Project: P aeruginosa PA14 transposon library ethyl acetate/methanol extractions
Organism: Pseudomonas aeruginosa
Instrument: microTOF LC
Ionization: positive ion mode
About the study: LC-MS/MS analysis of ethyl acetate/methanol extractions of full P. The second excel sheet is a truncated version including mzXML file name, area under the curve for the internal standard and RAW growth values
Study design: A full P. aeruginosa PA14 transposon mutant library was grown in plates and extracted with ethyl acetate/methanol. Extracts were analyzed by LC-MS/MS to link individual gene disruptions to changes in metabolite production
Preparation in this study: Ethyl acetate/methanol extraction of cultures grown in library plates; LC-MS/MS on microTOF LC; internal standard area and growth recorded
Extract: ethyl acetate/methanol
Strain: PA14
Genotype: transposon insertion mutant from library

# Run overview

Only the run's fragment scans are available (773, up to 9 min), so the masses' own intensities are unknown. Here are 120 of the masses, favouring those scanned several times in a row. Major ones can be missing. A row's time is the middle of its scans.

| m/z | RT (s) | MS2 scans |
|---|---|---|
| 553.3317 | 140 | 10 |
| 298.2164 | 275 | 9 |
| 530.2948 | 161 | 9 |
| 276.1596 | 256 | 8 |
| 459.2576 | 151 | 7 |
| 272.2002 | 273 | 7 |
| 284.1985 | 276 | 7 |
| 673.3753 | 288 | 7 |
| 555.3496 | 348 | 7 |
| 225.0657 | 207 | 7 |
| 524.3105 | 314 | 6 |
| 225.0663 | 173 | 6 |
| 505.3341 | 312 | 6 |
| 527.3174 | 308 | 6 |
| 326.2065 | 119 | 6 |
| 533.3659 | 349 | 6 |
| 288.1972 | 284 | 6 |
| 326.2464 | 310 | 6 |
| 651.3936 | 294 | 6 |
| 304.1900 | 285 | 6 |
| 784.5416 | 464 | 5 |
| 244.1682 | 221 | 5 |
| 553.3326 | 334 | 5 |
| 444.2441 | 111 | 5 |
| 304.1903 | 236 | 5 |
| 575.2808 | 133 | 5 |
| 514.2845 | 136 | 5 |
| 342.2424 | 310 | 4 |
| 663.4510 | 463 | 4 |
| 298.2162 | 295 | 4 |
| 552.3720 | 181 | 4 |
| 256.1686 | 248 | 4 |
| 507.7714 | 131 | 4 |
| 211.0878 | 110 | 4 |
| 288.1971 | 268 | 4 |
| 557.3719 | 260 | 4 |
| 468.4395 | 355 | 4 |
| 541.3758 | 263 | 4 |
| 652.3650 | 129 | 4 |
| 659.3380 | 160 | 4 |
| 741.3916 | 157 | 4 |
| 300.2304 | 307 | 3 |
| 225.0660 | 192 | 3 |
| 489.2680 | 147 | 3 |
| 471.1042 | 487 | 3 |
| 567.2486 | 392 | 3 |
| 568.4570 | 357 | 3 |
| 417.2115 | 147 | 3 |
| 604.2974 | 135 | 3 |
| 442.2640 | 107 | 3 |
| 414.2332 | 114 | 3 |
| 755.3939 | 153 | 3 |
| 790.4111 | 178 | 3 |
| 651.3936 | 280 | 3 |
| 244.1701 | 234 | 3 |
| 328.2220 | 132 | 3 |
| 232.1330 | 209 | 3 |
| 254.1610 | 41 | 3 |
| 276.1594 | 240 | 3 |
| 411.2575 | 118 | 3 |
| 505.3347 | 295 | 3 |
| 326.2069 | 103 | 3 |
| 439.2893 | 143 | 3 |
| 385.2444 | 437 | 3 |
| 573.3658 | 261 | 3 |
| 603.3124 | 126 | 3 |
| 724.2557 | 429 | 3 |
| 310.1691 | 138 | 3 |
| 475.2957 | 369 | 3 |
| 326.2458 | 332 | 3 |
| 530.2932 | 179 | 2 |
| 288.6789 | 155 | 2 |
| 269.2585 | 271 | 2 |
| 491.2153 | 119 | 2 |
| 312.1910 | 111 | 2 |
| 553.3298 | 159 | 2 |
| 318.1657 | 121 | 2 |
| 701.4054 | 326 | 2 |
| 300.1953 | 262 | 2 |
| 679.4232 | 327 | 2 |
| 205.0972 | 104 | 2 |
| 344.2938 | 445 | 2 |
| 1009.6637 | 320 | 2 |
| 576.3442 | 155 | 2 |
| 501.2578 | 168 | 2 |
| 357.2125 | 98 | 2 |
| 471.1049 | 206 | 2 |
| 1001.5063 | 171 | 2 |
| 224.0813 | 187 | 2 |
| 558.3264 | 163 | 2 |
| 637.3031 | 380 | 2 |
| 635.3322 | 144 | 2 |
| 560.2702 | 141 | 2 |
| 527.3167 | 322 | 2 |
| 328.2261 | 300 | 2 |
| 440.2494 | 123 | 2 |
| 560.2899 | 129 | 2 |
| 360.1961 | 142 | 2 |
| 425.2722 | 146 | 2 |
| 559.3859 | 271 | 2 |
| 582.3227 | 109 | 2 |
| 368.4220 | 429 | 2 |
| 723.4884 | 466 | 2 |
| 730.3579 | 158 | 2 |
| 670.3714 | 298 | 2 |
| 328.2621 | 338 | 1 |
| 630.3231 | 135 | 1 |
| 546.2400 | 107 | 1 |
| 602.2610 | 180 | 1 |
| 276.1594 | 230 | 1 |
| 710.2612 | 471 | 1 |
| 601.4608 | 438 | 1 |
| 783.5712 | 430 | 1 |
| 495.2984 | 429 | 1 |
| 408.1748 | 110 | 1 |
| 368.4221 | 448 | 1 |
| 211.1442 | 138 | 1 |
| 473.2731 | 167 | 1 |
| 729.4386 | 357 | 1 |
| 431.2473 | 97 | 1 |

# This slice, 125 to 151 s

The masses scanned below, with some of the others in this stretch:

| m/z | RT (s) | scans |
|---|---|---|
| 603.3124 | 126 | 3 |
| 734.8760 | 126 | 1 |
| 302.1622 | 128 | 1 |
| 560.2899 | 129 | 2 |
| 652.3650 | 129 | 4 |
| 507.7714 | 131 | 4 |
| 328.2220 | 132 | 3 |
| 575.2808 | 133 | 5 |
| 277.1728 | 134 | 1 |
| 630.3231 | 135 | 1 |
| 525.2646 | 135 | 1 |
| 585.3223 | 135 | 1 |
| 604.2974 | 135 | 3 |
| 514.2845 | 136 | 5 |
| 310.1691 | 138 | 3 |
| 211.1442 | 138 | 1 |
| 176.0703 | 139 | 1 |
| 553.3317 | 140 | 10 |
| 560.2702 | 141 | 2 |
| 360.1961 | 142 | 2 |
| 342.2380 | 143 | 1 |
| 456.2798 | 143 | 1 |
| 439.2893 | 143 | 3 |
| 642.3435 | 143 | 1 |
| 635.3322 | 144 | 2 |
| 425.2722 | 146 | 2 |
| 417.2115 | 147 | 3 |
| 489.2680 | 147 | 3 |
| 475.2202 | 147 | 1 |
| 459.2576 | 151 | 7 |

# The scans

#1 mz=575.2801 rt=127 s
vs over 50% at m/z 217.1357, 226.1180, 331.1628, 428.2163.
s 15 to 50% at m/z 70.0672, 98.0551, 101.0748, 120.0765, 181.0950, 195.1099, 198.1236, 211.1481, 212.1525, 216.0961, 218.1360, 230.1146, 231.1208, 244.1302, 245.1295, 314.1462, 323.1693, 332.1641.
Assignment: [M+H]+ of C27H38N6O8; a weak lead is NC(=O)CCC(NC(=O)C1CCCN1C(=O)C1CCCN1C(=O)C(N)Cc1ccccc1)C(=O)NC(CO)C(=O)O or something close to it. A better scan would help confirm this.

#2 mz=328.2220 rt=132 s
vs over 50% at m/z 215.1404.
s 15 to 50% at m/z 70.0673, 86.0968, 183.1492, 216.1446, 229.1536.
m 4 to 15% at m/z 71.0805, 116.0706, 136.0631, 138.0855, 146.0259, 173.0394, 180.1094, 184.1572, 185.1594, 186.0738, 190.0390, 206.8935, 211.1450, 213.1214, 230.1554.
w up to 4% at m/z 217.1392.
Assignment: C16H30N3O4+; most likely C16H29N3O4 as [M+H]+. No structure assigned.
Candidates for C16H29N3O4 [M+H]+, with the chance of each:
- Ile-Pro-Val, CCC(C)C(N)C(=O)N1CCCC1C(=O)NC(C(=O)O)C(C)C (29%)
- Leu-Pro-Val, CC(C)CC(N)C(=O)N1CCCC1C(=O)NC(C(=O)O)C(C)C (10%)
- CCC(C)C(NC(=O)C1CCCN1C(=O)C(N)C(C)C)C(=O)O (3%)
- not listed (58%)

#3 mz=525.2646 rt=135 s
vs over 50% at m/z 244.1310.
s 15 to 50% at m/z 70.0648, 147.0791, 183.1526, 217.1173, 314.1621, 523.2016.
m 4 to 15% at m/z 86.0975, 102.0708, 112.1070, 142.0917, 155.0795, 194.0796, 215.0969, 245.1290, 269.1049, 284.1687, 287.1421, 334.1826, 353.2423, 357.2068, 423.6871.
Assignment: C23H37N6O8+; most likely C23H36N6O8 as [M+H]+. No structure assigned. A better scan would help confirm this.

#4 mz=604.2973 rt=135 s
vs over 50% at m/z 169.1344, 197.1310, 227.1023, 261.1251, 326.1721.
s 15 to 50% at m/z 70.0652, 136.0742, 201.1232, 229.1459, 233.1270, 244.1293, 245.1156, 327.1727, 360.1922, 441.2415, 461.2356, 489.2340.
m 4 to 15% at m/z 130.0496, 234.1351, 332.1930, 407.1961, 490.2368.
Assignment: Peaks explained: 244.1293 C10H18N3O4+, 227.1023 C10H15N2O4+, 197.1310 C15H17+, 169.1344 C9H17N2O+. C29H42N5O9+; most likely C29H41N5O9 as [M+H]+. No structure assigned.
Candidates for C29H41N5O9 [M+H]+, with the chance of each:
- beta-casochemotide-1, CC(C)C(NC(=O)C1CCCN1C(=O)C(N)Cc1ccc(O)cc1)C(=O)NC(CCC(=O)O)C(=O)N1CCCC1C(=O)O (32%)
- CC(C)C(NC(=O)C1CCCN1)C(=O)NC(Cc1ccc(O)cc1)C(=O)NC(CCC(=O)O)C(=O)N1CCCC1C(=O)O (in silico) (6%)
- not listed (62%)

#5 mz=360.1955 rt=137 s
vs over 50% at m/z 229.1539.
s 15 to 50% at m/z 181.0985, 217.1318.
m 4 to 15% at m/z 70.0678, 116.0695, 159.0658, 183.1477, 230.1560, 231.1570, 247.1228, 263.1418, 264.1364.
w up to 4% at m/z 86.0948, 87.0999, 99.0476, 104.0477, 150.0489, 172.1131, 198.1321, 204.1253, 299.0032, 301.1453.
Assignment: Tentative composition C16H30N3O4S+. A better scan would help confirm this.
Candidates for C16H29N3O4S [M+H]+, with the chance of each:
- Met-Pro-Ile, CCC(C)C(NC(=O)C1CCCN1C(=O)C(N)CCSC)C(=O)O (17%)
- Met-Pro-Leu, CSCCC(N)C(=O)N1CCCC1C(=O)NC(CC(C)C)C(=O)O (5%)
- not listed (78%)

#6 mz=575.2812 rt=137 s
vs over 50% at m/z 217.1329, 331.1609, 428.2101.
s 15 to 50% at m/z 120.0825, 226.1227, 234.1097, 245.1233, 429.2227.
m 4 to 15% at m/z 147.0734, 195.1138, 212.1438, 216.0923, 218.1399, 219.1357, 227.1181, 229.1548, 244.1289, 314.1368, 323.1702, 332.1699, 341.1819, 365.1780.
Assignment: Assigned product ions: 226.1227 C15H16NO+, 217.1329 C13H17N2O+. Likely NC(=O)CCC(NC(=O)C1CCCN1C(=O)C1CCCN1C(=O)C(N)Cc1ccccc1)C(=O)NC(CO)C(=O)O or a close isomer (C27H38N6O8, [M+H]+).

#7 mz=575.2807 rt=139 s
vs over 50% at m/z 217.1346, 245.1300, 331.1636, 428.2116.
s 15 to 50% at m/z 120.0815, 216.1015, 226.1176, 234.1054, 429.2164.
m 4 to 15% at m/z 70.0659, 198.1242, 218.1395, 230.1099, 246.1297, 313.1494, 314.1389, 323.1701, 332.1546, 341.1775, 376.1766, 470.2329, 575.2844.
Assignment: Assigned product ions: 246.1297 C18H16N+, 226.1176 C10H16N3O3+, 217.1346 C13H17N2O+, 216.1015 C13H14NO2+, 120.0815 C8H10N+, 70.0659 C4H8N+. Likely NC(=O)CCC(NC(=O)C1CCCN1C(=O)C1CCCN1C(=O)C(N)Cc1ccccc1)C(=O)NC(CO)C(=O)O or a close isomer (C27H38N6O8, [M+H]+).

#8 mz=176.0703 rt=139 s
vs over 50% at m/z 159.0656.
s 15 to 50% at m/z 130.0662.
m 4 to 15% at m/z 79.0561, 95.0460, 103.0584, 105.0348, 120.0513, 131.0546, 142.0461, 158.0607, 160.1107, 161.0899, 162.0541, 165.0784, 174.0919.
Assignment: Assigned product ions: 162.0541 C9H8NO2+, 130.0662 C9H8N+. Tentative composition C10H10NO2+. Much of the strong signal is not assigned to this ion.

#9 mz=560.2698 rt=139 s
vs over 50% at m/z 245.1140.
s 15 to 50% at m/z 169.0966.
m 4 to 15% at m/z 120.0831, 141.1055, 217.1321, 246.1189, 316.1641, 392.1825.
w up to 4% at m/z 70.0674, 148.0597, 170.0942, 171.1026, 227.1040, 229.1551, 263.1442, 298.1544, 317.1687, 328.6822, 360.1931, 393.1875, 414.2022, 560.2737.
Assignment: Peaks explained: 245.1140 C10H17N2O5+, 169.0966 C8H13N2O2+. Likely CC(N)C(=O)N1CCCC1C(=O)NC(Cc1ccccc1)C(=O)N1CCCC1C(=O)NC(CCC(=O)O)C(=O)O or a close isomer (C27H37N5O8, [M+H]+). Class: Polypeptides.

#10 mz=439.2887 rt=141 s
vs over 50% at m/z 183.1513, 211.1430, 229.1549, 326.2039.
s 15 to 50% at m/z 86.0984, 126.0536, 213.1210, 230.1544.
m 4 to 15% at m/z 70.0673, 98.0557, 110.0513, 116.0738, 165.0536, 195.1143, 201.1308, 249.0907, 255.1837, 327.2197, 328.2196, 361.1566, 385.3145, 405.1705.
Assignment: C22H39N4O5+; most likely C22H38N4O5 as [M+H]+. No structure assigned. A better scan would help confirm this.
Candidates for C22H38N4O5 [M+H]+, with the chance of each:
- CCC(C)C(N)C(=O)N1CCCC1C(=O)NC(CC(C)C)C(=O)N1CCCC1C(=O)O (in silico) (6%)
- CC(C)CC(N)C(=O)N1CCCC1C(=O)NC(CC(C)C)C(=O)N1CCCC1C(=O)O (in silico) (6%)
- CCC(C)C(NC(=O)C1CCCN1C(=O)C(N)CC(C)C)C(=O)N1CCCC1C(=O)O (in silico) (4%)
- not listed (84%)

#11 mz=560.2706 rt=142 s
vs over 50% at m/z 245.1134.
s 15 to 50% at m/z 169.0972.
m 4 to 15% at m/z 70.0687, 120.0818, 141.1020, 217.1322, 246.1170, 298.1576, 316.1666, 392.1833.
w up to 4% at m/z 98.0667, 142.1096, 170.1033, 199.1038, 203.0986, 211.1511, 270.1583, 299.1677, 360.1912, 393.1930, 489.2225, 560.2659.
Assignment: Fragments: 245.1134 C10H17N2O5+, 169.0972 C8H13N2O2+. Likely CC(N)C(=O)N1CCCC1C(=O)NC(Cc1ccccc1)C(=O)N1CCCC1C(=O)NC(CCC(=O)O)C(=O)O or a close isomer (C27H37N5O8, [M+H]+).

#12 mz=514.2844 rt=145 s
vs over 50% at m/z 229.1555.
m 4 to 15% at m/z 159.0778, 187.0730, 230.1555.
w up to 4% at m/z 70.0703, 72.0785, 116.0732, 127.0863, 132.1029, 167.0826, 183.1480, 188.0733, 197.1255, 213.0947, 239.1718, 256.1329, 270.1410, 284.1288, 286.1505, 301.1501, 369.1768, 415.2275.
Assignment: Tentative composition C23H40N5O8+. A better scan would help confirm this.

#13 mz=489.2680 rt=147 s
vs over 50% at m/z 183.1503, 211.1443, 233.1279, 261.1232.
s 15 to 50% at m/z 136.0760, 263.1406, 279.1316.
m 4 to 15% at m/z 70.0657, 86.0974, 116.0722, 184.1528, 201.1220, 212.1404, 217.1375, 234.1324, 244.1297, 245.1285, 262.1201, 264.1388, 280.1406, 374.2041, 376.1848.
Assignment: Assigned product ions: 261.1232 C14H17N2O3+, 233.1279 C13H17N2O2+, 211.1443 C11H19N2O2+, 183.1503 C10H19N2O+. [M+H]+ of C25H36N4O6; a weak lead is CC(C)CC(N)C(=O)N1CCCC1C(=O)NC(Cc1ccc(O)cc1)C(=O)N1CCCC1C(=O)O or something close to it.
Candidates for C25H36N4O6 [M+H]+, with the chance of each:
- CC(C)CC(N)C(=O)N1CCCC1C(=O)NC(Cc1ccc(O)cc1)C(=O)N1CCCC1C(=O)O (38%)
- CCC(C)C(N)C(=O)N1CCCC1C(=O)NC(Cc1ccc(O)cc1)C(=O)N1CCCC1C(=O)O (in silico) (6%)
- not listed (56%)

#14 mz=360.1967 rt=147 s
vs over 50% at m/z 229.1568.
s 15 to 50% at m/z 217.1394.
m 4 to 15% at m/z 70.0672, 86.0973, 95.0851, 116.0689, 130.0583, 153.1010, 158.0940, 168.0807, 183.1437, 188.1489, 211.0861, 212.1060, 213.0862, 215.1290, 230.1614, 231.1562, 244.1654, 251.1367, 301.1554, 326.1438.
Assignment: Tentative composition C16H30N3O4S+. A better scan would help confirm this.
Candidates for C16H29N3O4S [M+H]+, with the chance of each:
- Met-Pro-Ile, CCC(C)C(NC(=O)C1CCCN1C(=O)C(N)CCSC)C(=O)O (24%)
- Met-Pro-Leu, CSCCC(N)C(=O)N1CCCC1C(=O)NC(CC(C)C)C(=O)O (7%)
- not listed (69%)

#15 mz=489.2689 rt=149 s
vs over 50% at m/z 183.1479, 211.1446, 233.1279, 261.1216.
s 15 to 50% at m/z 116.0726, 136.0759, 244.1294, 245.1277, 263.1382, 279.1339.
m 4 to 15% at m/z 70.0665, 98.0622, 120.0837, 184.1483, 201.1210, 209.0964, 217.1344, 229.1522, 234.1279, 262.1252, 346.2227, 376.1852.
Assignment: Assigned product ions: 279.1339 C14H19N2O4+, 263.1382 C14H19N2O3+, 245.1277 C14H17N2O2+, 233.1279 C13H17N2O2+, 211.1446 C11H19N2O2+, 183.1479 C10H19N2O+. [M+H]+ of C25H36N4O6; a weak lead is CC(C)CC(N)C(=O)N1CCCC1C(=O)NC(Cc1ccc(O)cc1)C(=O)N1CCCC1C(=O)O or something close to it.
Candidates for C25H36N4O6 [M+H]+, with the chance of each:
- CC(C)CC(N)C(=O)N1CCCC1C(=O)NC(Cc1ccc(O)cc1)C(=O)N1CCCC1C(=O)O (38%)
- CCC(C)C(N)C(=O)N1CCCC1C(=O)NC(Cc1ccc(O)cc1)C(=O)N1CCCC1C(=O)O (in silico) (6%)
- not listed (56%)

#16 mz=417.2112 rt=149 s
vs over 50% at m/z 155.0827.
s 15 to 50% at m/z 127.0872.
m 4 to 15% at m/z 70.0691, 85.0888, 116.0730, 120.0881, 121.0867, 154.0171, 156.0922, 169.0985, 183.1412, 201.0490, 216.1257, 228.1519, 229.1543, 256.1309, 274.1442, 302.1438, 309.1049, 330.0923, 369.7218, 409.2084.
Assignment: C21H29N4O5+; most likely C21H28N4O5 as [M+H]+. No structure assigned. Class: Polypeptides. A better scan would help confirm this.
Candidates for C21H28N4O5 [M+H]+, with the chance of each:
- NCC(=O)N1CCCC1C(=O)NC(Cc1ccccc1)C(=O)N1CCCC1C(=O)O (in silico) (12%)
- not listed (88%)

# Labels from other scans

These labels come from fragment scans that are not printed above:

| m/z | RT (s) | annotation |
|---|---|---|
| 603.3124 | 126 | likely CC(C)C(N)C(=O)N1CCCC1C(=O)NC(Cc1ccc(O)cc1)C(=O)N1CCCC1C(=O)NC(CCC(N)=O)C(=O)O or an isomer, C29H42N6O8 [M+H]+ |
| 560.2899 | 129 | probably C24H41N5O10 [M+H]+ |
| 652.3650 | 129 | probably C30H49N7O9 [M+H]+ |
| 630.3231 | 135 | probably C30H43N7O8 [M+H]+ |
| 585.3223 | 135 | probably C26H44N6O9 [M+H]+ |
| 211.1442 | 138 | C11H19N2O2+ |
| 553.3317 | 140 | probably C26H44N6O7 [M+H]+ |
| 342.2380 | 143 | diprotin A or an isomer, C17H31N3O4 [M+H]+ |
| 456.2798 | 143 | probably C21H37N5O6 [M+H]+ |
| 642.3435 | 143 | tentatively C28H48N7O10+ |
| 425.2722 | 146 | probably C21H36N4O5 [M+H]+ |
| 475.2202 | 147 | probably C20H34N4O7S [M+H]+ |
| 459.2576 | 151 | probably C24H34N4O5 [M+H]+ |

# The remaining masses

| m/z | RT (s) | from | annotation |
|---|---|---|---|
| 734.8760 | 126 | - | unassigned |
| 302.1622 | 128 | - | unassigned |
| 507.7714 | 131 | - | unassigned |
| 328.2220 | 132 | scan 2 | probably C16H29N3O4 [M+H]+ |
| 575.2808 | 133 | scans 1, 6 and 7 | likely NC(=O)CCC(NC(=O)C1CCCN1C(=O)C1CCCN1C(=O)C(N)Cc1ccccc1)C(=O)NC(CO)C(=O)O or an isomer, C27H38N6O8 [M+H]+ |
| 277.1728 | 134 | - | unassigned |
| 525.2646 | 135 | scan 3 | probably C23H36N6O8 [M+H]+ |
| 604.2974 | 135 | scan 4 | probably C29H41N5O9 [M+H]+ |
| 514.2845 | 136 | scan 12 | tentatively C23H40N5O8+ |
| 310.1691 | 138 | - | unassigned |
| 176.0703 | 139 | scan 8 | tentatively C10H10NO2+ (the spectrum may be mixed) |
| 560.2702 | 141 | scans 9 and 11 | likely CC(N)C(=O)N1CCCC1C(=O)NC(Cc1ccccc1)C(=O)N1CCCC1C(=O)NC(CCC(=O)O)C(=O)O or an isomer, C27H37N5O8 [M+H]+ |
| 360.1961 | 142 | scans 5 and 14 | tentatively C16H30N3O4S+ |
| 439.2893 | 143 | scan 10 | probably C22H38N4O5 [M+H]+ |
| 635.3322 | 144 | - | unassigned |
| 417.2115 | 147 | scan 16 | probably C21H28N4O5 [M+H]+ |
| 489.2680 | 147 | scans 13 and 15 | tentatively CC(C)CC(N)C(=O)N1CCCC1C(=O)NC(Cc1ccc(O)cc1)C(=O)N1CCCC1C(=O)O or an isomer, C25H36N4O6 [M+H]+ |